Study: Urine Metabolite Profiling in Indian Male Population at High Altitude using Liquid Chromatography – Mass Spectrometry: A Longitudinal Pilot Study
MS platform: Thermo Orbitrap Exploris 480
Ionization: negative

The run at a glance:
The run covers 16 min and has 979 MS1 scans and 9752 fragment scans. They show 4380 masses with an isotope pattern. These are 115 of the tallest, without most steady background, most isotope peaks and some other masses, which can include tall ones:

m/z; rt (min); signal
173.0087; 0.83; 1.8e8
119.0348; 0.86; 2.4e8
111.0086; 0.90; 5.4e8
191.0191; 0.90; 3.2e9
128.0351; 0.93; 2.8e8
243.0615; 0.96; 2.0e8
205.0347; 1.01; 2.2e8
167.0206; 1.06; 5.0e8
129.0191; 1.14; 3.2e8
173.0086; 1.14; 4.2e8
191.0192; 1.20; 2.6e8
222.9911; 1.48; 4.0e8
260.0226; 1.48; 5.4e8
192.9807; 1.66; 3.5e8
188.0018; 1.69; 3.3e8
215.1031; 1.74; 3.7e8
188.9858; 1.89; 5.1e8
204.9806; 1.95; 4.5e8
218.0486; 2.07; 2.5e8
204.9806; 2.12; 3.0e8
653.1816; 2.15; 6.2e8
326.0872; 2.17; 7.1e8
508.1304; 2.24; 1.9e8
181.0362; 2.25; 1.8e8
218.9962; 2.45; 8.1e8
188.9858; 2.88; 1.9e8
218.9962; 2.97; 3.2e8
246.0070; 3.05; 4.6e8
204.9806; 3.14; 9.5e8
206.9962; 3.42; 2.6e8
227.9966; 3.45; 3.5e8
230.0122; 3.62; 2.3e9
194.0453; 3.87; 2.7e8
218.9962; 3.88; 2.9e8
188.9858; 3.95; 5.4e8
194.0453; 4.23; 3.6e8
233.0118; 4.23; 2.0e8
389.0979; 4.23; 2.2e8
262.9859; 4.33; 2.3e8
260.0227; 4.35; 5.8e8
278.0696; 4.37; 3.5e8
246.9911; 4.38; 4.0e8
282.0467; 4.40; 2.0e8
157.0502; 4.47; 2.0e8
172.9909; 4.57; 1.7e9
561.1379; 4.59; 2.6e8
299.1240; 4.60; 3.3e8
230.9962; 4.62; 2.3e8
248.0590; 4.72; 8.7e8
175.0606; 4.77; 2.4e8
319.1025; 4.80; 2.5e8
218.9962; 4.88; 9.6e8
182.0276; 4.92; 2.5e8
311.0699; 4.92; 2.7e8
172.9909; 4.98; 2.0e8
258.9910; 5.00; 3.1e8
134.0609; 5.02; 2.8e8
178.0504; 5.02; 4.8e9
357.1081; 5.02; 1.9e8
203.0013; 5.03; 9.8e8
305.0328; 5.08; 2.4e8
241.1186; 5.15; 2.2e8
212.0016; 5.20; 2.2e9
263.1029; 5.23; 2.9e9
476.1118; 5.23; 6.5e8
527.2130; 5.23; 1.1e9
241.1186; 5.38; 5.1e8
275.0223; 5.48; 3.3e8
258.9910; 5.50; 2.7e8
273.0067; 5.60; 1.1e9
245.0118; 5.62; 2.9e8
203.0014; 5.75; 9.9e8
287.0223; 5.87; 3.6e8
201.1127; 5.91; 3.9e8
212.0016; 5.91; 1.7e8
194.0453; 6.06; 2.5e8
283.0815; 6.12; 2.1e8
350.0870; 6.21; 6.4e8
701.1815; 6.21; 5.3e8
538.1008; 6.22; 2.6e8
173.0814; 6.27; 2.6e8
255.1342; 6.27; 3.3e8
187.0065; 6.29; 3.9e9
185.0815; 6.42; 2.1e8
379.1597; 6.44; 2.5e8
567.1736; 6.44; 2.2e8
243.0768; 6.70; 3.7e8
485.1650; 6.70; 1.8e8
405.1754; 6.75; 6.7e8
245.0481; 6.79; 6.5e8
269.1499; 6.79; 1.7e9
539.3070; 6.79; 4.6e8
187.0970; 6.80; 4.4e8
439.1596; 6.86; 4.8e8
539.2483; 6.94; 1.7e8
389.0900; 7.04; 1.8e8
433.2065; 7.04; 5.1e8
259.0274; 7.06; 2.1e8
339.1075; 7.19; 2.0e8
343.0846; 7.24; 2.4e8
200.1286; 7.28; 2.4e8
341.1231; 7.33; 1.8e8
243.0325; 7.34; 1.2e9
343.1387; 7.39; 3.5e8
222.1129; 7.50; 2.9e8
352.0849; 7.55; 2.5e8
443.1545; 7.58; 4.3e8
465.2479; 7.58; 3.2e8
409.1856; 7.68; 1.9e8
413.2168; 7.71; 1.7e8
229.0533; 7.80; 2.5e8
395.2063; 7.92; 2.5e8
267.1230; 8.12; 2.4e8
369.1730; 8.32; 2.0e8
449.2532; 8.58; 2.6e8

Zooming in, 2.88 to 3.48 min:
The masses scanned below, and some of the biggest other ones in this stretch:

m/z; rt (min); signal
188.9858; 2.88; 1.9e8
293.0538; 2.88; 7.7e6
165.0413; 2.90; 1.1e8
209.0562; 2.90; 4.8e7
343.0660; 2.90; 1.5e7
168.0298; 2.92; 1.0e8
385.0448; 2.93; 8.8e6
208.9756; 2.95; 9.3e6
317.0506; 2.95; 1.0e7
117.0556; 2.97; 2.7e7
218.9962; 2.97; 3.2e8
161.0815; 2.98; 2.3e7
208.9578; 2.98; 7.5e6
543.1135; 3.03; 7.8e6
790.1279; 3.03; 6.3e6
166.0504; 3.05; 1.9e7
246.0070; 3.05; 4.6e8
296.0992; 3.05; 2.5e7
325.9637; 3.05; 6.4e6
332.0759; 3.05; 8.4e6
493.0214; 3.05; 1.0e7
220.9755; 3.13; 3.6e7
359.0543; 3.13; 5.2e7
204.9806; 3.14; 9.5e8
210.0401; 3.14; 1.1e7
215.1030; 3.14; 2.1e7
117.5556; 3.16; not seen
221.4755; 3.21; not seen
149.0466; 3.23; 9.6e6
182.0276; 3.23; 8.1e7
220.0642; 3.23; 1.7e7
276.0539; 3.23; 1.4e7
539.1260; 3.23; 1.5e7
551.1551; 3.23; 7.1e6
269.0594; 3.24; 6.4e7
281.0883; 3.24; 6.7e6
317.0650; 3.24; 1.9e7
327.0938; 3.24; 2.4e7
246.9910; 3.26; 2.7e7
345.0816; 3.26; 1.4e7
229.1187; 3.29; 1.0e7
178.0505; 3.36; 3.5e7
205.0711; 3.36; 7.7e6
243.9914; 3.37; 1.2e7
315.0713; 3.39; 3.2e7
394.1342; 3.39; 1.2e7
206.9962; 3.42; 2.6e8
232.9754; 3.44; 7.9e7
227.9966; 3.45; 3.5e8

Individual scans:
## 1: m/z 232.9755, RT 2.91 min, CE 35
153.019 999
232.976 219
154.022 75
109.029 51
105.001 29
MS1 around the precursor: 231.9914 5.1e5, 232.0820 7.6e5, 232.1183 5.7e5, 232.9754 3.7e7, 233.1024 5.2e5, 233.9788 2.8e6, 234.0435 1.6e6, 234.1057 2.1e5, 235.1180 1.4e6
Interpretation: Fragment formulas: 153.019 C7H5O4-, 109.029 C6H5O2-. Ion C7H5O7S-, likely [M-H]- of C7H6O7S; structure open. Estimated probability 0.99.
Structure candidates for C7H6O7S [M-H]-, most likely first:
- 3,5-Dihydroxybenzoic acid sulfate, O=C(O)c1cc(O)cc(OS(=O)(=O)O)c1: 0.37
- 4-Hydroxy-3-(sulfooxy)benzoic acid, O=C(O)c1ccc(O)c(OS(=O)(=O)O)c1: 0.05
- O=C(O)c1ccc(OS(=O)(=O)O)c(O)c1: 0.04
- something else: 0.54

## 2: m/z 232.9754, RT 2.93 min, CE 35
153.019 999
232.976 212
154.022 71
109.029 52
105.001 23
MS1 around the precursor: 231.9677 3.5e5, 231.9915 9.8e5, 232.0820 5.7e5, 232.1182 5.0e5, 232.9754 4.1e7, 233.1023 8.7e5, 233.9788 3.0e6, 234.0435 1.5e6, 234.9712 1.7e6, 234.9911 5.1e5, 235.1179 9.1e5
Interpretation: Fragment formulas: 153.019 C7H5O4-, 109.029 C6H5O2-. Ion C7H5O7S-, likely [M-H]- of C7H6O7S; structure open. Estimated probability 0.99.
Structure candidates for C7H6O7S [M-H]-, most likely first:
- 3,5-Dihydroxybenzoic acid sulfate, O=C(O)c1cc(O)cc(OS(=O)(=O)O)c1: 0.37
- 4-Hydroxy-3-(sulfooxy)benzoic acid, O=C(O)c1ccc(O)c(OS(=O)(=O)O)c1: 0.05
- O=C(O)c1ccc(OS(=O)(=O)O)c(O)c1: 0.04
- something else: 0.54

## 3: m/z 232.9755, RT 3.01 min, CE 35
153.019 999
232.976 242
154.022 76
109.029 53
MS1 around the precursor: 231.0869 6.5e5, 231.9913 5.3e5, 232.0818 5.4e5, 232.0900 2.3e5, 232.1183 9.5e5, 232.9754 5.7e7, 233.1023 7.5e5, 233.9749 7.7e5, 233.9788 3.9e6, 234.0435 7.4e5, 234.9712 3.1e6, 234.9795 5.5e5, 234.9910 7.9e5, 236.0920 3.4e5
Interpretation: Assigned product ions: 153.019 C7H5O4-, 109.029 C6H5O2-. Ion C7H5O7S-, likely [M-H]- of C7H6O7S; structure open. Estimated probability 0.99.
Structure candidates for C7H6O7S [M-H]-, most likely first:
- 3,5-Dihydroxybenzoic acid sulfate, O=C(O)c1cc(O)cc(OS(=O)(=O)O)c1: 0.37
- 4-Hydroxy-3-(sulfooxy)benzoic acid, O=C(O)c1ccc(O)c(OS(=O)(=O)O)c1: 0.05
- O=C(O)c1ccc(OS(=O)(=O)O)c(O)c1: 0.04
- something else: 0.54

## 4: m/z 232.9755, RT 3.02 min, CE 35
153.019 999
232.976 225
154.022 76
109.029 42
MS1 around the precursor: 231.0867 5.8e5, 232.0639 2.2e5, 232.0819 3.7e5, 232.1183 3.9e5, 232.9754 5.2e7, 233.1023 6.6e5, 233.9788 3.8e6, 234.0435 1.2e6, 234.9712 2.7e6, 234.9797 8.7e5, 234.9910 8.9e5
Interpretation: Peaks explained: 153.019 C7H5O4-, 109.029 C6H5O2-. Ion C7H5O7S-, likely [M-H]- of C7H6O7S; structure open. Estimated probability 0.99.
Structure candidates for C7H6O7S [M-H]-, most likely first:
- 3,5-Dihydroxybenzoic acid sulfate, O=C(O)c1cc(O)cc(OS(=O)(=O)O)c1: 0.37
- 4-Hydroxy-3-(sulfooxy)benzoic acid, O=C(O)c1ccc(O)c(OS(=O)(=O)O)c1: 0.05
- O=C(O)c1ccc(OS(=O)(=O)O)c(O)c1: 0.04
- something else: 0.54

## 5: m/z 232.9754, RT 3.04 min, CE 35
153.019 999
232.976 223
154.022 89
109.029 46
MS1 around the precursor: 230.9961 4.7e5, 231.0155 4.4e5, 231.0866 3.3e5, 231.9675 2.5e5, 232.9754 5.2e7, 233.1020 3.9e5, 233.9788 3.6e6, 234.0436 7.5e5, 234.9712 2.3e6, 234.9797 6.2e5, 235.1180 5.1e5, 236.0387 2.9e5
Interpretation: Ion C7H5O7S-, likely [M-H]- of C7H6O7S; structure open. Estimated probability 0.99.
Structure candidates for C7H6O7S [M-H]-, most likely first:
- 3,5-Dihydroxybenzoic acid sulfate, O=C(O)c1cc(O)cc(OS(=O)(=O)O)c1: 0.37
- 4-Hydroxy-3-(sulfooxy)benzoic acid, O=C(O)c1ccc(O)c(OS(=O)(=O)O)c1: 0.05
- O=C(O)c1ccc(OS(=O)(=O)O)c(O)c1: 0.04
- something else: 0.54

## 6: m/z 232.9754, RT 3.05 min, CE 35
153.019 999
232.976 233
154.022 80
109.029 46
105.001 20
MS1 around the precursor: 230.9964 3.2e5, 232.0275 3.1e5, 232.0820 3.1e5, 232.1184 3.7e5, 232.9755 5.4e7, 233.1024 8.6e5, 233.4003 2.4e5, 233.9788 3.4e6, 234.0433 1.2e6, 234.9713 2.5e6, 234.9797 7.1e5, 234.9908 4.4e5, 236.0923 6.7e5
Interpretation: Assigned ions: 153.019 C7H5O4-, 109.029 C6H5O2-. Ion C7H5O7S-, likely [M-H]- of C7H6O7S; structure open. Estimated probability 0.99.
Structure candidates for C7H6O7S [M-H]-, most likely first:
- 3,5-Dihydroxybenzoic acid sulfate, O=C(O)c1cc(O)cc(OS(=O)(=O)O)c1: 0.37
- 4-Hydroxy-3-(sulfooxy)benzoic acid, O=C(O)c1ccc(O)c(OS(=O)(=O)O)c1: 0.05
- O=C(O)c1ccc(OS(=O)(=O)O)c(O)c1: 0.04
- something else: 0.54

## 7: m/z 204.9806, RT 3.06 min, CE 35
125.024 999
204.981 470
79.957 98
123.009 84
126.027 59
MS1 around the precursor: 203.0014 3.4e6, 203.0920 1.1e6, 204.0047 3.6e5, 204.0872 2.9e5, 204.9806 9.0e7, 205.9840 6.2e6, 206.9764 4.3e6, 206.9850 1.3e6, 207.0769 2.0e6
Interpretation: Ion C6H5O6S-, likely [M-H]- of C6H6O6S; structure open. Estimated probability 1.00.
Structure candidates for C6H6O6S [M-H]-, most likely first:
- Pyrogallol-2-O-sulfate, O=S(=O)(O)Oc1c(O)cccc1O: 0.06
- 4-hydroxycatechol sulfate, O=S(=O)(O)Oc1cc(O)ccc1O: 0.06
- Pyrogallol-1-O-sulphate, O=S(=O)(O)Oc1cccc(O)c1O: 0.04
- (3,4-dihydroxyphenyl) hydrogen sulfate, O=S(=O)(O)Oc1ccc(O)c(O)c1 (in silico): 0.04
- something else: 0.80

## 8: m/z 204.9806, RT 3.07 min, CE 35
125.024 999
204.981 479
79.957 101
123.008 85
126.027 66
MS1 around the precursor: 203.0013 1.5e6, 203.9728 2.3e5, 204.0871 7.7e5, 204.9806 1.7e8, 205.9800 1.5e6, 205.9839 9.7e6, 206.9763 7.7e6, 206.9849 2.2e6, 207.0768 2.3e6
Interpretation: Ion C6H5O6S-, likely [M-H]- of C6H6O6S; structure open. Estimated probability 1.00. Class: Organic sulfuric acids and derivatives.
Structure candidates for C6H6O6S [M-H]-, most likely first:
- Pyrogallol-2-O-sulfate, O=S(=O)(O)Oc1c(O)cccc1O: 0.06
- 4-hydroxycatechol sulfate, O=S(=O)(O)Oc1cc(O)ccc1O: 0.06
- Pyrogallol-1-O-sulphate, O=S(=O)(O)Oc1cccc(O)c1O: 0.04
- (3,4-dihydroxyphenyl) hydrogen sulfate, O=S(=O)(O)Oc1ccc(O)c(O)c1 (in silico): 0.04
- something else: 0.80

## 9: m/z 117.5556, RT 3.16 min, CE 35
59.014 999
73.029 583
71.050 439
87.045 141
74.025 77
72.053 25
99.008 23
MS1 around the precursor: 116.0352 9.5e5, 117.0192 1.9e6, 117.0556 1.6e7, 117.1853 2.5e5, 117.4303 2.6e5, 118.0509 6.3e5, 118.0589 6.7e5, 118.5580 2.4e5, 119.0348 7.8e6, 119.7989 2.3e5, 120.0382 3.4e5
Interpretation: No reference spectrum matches. No confident formula.

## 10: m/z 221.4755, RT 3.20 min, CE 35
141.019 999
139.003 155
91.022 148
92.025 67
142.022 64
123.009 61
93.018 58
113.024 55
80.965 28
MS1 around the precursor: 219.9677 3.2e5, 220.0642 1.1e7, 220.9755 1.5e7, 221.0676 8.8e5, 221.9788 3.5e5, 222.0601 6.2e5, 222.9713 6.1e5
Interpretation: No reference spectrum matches. No confident formula.

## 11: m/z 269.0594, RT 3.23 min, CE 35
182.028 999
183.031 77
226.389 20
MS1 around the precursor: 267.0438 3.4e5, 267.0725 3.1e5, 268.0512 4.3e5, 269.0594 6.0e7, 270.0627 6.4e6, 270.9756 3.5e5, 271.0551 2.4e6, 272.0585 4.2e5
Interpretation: Ion C11H13N2O4S-, likely [M-H]- of C11H14N2O4S; structure open. Estimated probability 0.99. Class: Carboxylic acids and derivatives.
Structure candidates for C11H14N2O4S [M-H]-, most likely first:
- 3-(Cystein-S-yl)paracetamol, CC(=O)Nc1ccc(O)c(SCC(N)C(=O)O)c1: 0.46
- CC(=O)Nc1ccc(O)cc1SCC(N)C(=O)O: 0.03
- something else: 0.51

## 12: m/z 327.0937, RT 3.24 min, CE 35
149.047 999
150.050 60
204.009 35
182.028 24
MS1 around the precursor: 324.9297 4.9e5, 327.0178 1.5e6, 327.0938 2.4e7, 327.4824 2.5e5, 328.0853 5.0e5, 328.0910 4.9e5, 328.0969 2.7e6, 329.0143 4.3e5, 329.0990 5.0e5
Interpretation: The ion is C12H15N4O7-. Estimated probability 0.97.

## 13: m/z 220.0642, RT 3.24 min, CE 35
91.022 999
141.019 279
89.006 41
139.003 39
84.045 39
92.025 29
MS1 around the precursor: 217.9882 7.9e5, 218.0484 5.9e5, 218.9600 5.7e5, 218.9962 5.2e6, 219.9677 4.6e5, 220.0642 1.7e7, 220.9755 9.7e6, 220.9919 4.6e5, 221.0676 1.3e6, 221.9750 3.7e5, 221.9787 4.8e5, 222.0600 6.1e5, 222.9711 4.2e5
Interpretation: Ion C8H14NO4S-, likely [M-H]- of C8H15NO4S; structure open. Estimated probability 0.98. Class: Carboxylic acids and derivatives.
Structure candidates for C8H15NO4S [M-H]-, most likely first:
- N-Acetyl-S- (3-hydroxypropyl)-cysteine, CC(=O)NC(CSCCCO)C(=O)O: 0.45
- N-Acetyl-S-(2-hydroxypropyl)-cysteine, CC(=O)NC(CSCC(C)O)C(=O)O: 0.19
- something else: 0.36

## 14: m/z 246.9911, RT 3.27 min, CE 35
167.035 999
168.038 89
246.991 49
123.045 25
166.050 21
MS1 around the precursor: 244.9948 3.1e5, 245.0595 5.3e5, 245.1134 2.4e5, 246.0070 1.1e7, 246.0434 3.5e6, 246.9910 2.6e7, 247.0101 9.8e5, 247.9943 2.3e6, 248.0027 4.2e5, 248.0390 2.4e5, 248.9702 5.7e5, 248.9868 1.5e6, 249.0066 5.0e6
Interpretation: [M-H]- of C8H8O7S; probably vanillic acid sulfateacid lactone, COc1cc(C(=O)O)ccc1OS(=O)(=O)O or a near isomer. Estimated probability 0.77.
Structure candidates for C8H8O7S [M-H]-, most likely first:
- vanillic acid sulfateacid lactone, COc1cc(C(=O)O)ccc1OS(=O)(=O)O: 0.22
- 4-methoxy-3-(sulfooxy)benzoic acid, COc1ccc(C(=O)O)cc1OS(=O)(=O)O: 0.10
- something else: 0.68

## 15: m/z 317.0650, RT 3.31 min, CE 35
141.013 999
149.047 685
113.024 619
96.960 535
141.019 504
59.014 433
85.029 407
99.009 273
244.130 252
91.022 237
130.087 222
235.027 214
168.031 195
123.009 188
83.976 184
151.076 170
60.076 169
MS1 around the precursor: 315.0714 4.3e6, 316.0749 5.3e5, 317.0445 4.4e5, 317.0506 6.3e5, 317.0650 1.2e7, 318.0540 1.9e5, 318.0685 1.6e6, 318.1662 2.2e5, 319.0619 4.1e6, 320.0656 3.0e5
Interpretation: Comes out with scan 12, and together they fit one molecule, C11H14N4O5, as [M+HCOO]- there and [M+Cl]- here. From this scan alone: Ion formula probably C16H13O7-. A better scan would help confirm this.

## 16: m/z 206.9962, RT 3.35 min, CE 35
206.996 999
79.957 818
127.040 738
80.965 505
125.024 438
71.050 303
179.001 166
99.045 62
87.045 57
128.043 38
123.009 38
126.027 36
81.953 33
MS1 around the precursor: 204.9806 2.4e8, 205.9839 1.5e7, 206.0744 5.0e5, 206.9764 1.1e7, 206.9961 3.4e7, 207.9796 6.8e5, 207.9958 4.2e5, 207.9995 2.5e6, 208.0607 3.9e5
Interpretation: Fragments: 127.040 C6H7O3-, 80.965 HO3S-. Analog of Dobesilic acid (O=S(=O)(O)c1cc(O)ccc1O); mass difference +18.0106, +H2O. That gives C6H7O6S-. The link is tentative.

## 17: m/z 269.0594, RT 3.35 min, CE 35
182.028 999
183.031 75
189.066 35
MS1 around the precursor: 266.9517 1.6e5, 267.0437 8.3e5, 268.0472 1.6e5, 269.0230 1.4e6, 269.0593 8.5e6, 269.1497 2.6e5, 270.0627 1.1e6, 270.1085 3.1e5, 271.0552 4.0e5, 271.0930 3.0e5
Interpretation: Ion C11H13N2O4S-, likely [M-H]- of C11H14N2O4S; structure open. Estimated probability 0.99. Class: Carboxylic acids and derivatives.
Structure candidates for C11H14N2O4S [M-H]-, most likely first:
- 3-(Cystein-S-yl)paracetamol, CC(=O)Nc1ccc(O)c(SCC(N)C(=O)O)c1: 0.47
- something else: 0.53

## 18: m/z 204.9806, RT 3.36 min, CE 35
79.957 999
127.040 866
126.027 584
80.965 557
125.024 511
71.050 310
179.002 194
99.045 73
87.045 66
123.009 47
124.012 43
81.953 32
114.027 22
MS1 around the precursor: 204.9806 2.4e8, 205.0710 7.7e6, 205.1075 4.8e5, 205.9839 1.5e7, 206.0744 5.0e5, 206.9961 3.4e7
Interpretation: Fragments: 125.024 C6H5O3-, 80.965 HO3S-. Ion C6H5O6S-, likely [M-H]- of C6H6O6S; structure open. Estimated probability 0.98. Class: Organic sulfuric acids and derivatives.

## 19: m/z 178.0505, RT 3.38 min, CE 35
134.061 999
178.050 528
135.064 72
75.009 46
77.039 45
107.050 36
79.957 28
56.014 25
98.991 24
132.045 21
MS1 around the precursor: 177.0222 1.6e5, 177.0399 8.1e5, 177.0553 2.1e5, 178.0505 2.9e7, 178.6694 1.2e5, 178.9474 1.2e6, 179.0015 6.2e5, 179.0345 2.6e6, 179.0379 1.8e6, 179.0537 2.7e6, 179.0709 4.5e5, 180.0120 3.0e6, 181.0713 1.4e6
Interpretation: Assigned ions: 134.061 C8H8NO-, 77.039 C6H5-, 75.009 C2H3O3-. Tentatively Hippuric acid, O=C(O)CNC(=O)c1ccccc1 (C9H9NO3, [M-H]-). Estimated probability 0.69.
Structure candidates for C9H9NO3 [M-H]-, most likely first:
- Hippuric acid, O=C(O)CNC(=O)c1ccccc1: 0.69
- something else: 0.31

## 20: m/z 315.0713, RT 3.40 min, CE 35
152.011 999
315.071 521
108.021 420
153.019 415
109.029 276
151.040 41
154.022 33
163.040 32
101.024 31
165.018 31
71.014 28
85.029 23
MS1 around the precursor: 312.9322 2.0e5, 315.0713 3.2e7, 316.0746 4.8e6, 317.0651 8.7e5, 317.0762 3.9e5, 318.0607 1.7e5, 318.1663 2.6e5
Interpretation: Peaks explained: 153.019 C7H5O4-, 151.040 C8H7O3-, 109.029 C6H5O2-. Ion C13H15O9-, likely [M-H]- of C13H16O9; structure open. Estimated probability 0.99.
Structure candidates for C13H16O9 [M-H]-, most likely first:
- gentisic acid 5-O-beta-glucoside, O=C(O)c1cc(OC2OC(CO)C(O)C(O)C2O)ccc1O: 0.15
- Protocatechuic acid 4-O-beta-glucoside, O=C(O)c1ccc(OC2OC(CO)C(O)C(O)C2O)c(O)c1: 0.04
- 2,3-dihydroxybenzoic acid 3-O-glucoside, O=C(O)c1cccc(OC2OC(CO)C(O)C(O)C2O)c1O: 0.03
- 2,5-dihydroxybenzoic acid 2-O-glucoside, O=C(O)c1cc(O)ccc1OC1OC(CO)C(O)C(O)C1O: 0.03
- something else: 0.75

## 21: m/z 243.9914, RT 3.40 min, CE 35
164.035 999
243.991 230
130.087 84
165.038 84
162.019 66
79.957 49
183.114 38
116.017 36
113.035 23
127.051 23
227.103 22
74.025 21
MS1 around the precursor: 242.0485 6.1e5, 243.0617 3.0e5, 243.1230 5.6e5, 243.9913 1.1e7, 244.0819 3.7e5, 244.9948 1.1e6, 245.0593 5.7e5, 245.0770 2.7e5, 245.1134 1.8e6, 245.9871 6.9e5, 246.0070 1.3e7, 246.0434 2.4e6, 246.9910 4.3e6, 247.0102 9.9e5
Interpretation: Ion C8H6NO6S-, likely [M-H]- of C8H7NO6S; structure open. Estimated probability 0.96.

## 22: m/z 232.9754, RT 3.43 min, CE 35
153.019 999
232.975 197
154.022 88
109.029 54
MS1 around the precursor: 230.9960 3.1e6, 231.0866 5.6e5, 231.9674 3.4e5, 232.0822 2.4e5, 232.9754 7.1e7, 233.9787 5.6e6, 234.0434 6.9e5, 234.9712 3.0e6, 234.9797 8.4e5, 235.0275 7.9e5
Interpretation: Fragment formulas: 153.019 C7H5O4-, 109.029 C6H5O2-. Ion C7H5O7S-, likely [M-H]- of C7H6O7S; structure open. Estimated probability 0.99.
Structure candidates for C7H6O7S [M-H]-, most likely first:
- 3,5-Dihydroxybenzoic acid sulfate, O=C(O)c1cc(O)cc(OS(=O)(=O)O)c1: 0.37
- 4-Hydroxy-3-(sulfooxy)benzoic acid, O=C(O)c1ccc(O)c(OS(=O)(=O)O)c1: 0.05
- O=C(O)c1ccc(OS(=O)(=O)O)c(O)c1: 0.04
- something else: 0.54

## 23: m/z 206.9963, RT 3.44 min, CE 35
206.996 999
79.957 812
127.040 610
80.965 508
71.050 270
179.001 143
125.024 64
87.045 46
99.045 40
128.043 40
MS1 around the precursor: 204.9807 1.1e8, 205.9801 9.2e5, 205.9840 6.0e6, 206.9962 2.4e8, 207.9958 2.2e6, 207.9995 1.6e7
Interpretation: Assigned ions: 179.001 C5H7O5S-, 127.040 C6H7O3-, 80.965 HO3S-, 71.050 C4H7O-. Ion C6H7O6S-, likely [M-H]- of C6H8O6S; structure open. Estimated probability 0.99.
Structure candidates for C6H8O6S [M-H]-, most likely first:
- furaneol sulfate, CC1=C(OS(=O)(=O)O)C(=O)C(C)O1: 0.34
- 4.5-Dimethyl-3-hydroxy-2,5-dihydrofuran-2-one sulfate, CC1=C(OS(=O)(=O)O)C(=O)OC1C: 0.05
- something else: 0.61

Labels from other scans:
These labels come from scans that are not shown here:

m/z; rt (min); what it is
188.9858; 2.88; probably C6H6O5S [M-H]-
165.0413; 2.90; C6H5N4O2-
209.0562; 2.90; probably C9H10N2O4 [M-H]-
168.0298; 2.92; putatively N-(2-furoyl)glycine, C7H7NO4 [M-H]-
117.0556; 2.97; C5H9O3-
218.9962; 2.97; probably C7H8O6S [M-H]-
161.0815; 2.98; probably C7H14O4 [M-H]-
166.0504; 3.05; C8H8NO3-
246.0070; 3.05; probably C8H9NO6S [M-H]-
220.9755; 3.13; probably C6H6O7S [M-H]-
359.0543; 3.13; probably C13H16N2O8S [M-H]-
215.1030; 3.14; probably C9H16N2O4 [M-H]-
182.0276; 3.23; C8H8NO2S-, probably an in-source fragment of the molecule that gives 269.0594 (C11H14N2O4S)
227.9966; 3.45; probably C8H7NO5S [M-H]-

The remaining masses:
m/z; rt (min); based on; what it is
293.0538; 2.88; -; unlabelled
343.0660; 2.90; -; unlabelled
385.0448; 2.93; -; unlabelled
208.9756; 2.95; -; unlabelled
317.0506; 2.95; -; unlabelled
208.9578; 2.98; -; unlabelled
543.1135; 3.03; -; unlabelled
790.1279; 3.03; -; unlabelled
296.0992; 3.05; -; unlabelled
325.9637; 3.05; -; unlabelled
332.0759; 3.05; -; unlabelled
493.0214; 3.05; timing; probably [2M-H]- of the molecule that gives 246.0070 (C8H9NO6S)
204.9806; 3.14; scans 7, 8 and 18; probably C6H6O6S [M-H]-
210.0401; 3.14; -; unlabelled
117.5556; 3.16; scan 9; unlabelled
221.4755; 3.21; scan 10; unlabelled
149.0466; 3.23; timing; probably an in-source fragment of the molecule that gives 327.0938 (C11H14N4O5)
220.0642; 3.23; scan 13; probably C8H15NO4S [M-H]-
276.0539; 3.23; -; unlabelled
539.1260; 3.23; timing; probably [2M-H]- of the molecule that gives 269.0594 (C11H14N2O4S)
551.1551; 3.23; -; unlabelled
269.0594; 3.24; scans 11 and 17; probably C11H14N2O4S [M-H]-
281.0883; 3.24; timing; probably [M-H]- of the molecule that gives 327.0938 (C11H14N4O5)
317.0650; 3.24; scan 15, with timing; tentatively C16H13O7-, though it may just be [M+Cl]- of the molecule that gives 327.0938 (C11H14N4O5)
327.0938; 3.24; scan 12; C12H15N4O7-, which with 281.0883 and 149.0466 fits [M+HCOO]- of C11H14N4O5
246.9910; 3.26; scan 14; likely vanillic acid sulfateacid lactone or an isomer, C8H8O7S [M-H]-
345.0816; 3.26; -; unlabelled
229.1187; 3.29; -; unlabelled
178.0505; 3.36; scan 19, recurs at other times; tentatively Hippuric acid, C9H9NO3 [M-H]- (perhaps background, or a peak's tail)
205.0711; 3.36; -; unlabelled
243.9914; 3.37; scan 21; probably C8H7NO6S [M-H]-
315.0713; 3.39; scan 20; probably C13H16O9 [M-H]-
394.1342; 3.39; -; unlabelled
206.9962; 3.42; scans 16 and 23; probably C6H8O6S [M-H]-
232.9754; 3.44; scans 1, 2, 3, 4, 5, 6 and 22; probably C7H6O7S [M-H]-

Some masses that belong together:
- At 3.05 min, 2 masses probably come from one molecule, C8H9NO6S: 246.0070 [M-H]- and 493.0214 [2M-H]-.
- At 3.24 min, 3 masses probably come from one molecule, C11H14N2O4S: 269.0594 [M-H]-, 539.1260 [2M-H]- and 182.0276 fragment.
- At 3.24 min, 3 masses probably come from one molecule, C11H14N4O5: 327.0938 [M+HCOO]-, 281.0883 [M-H]- and 149.0466 fragment.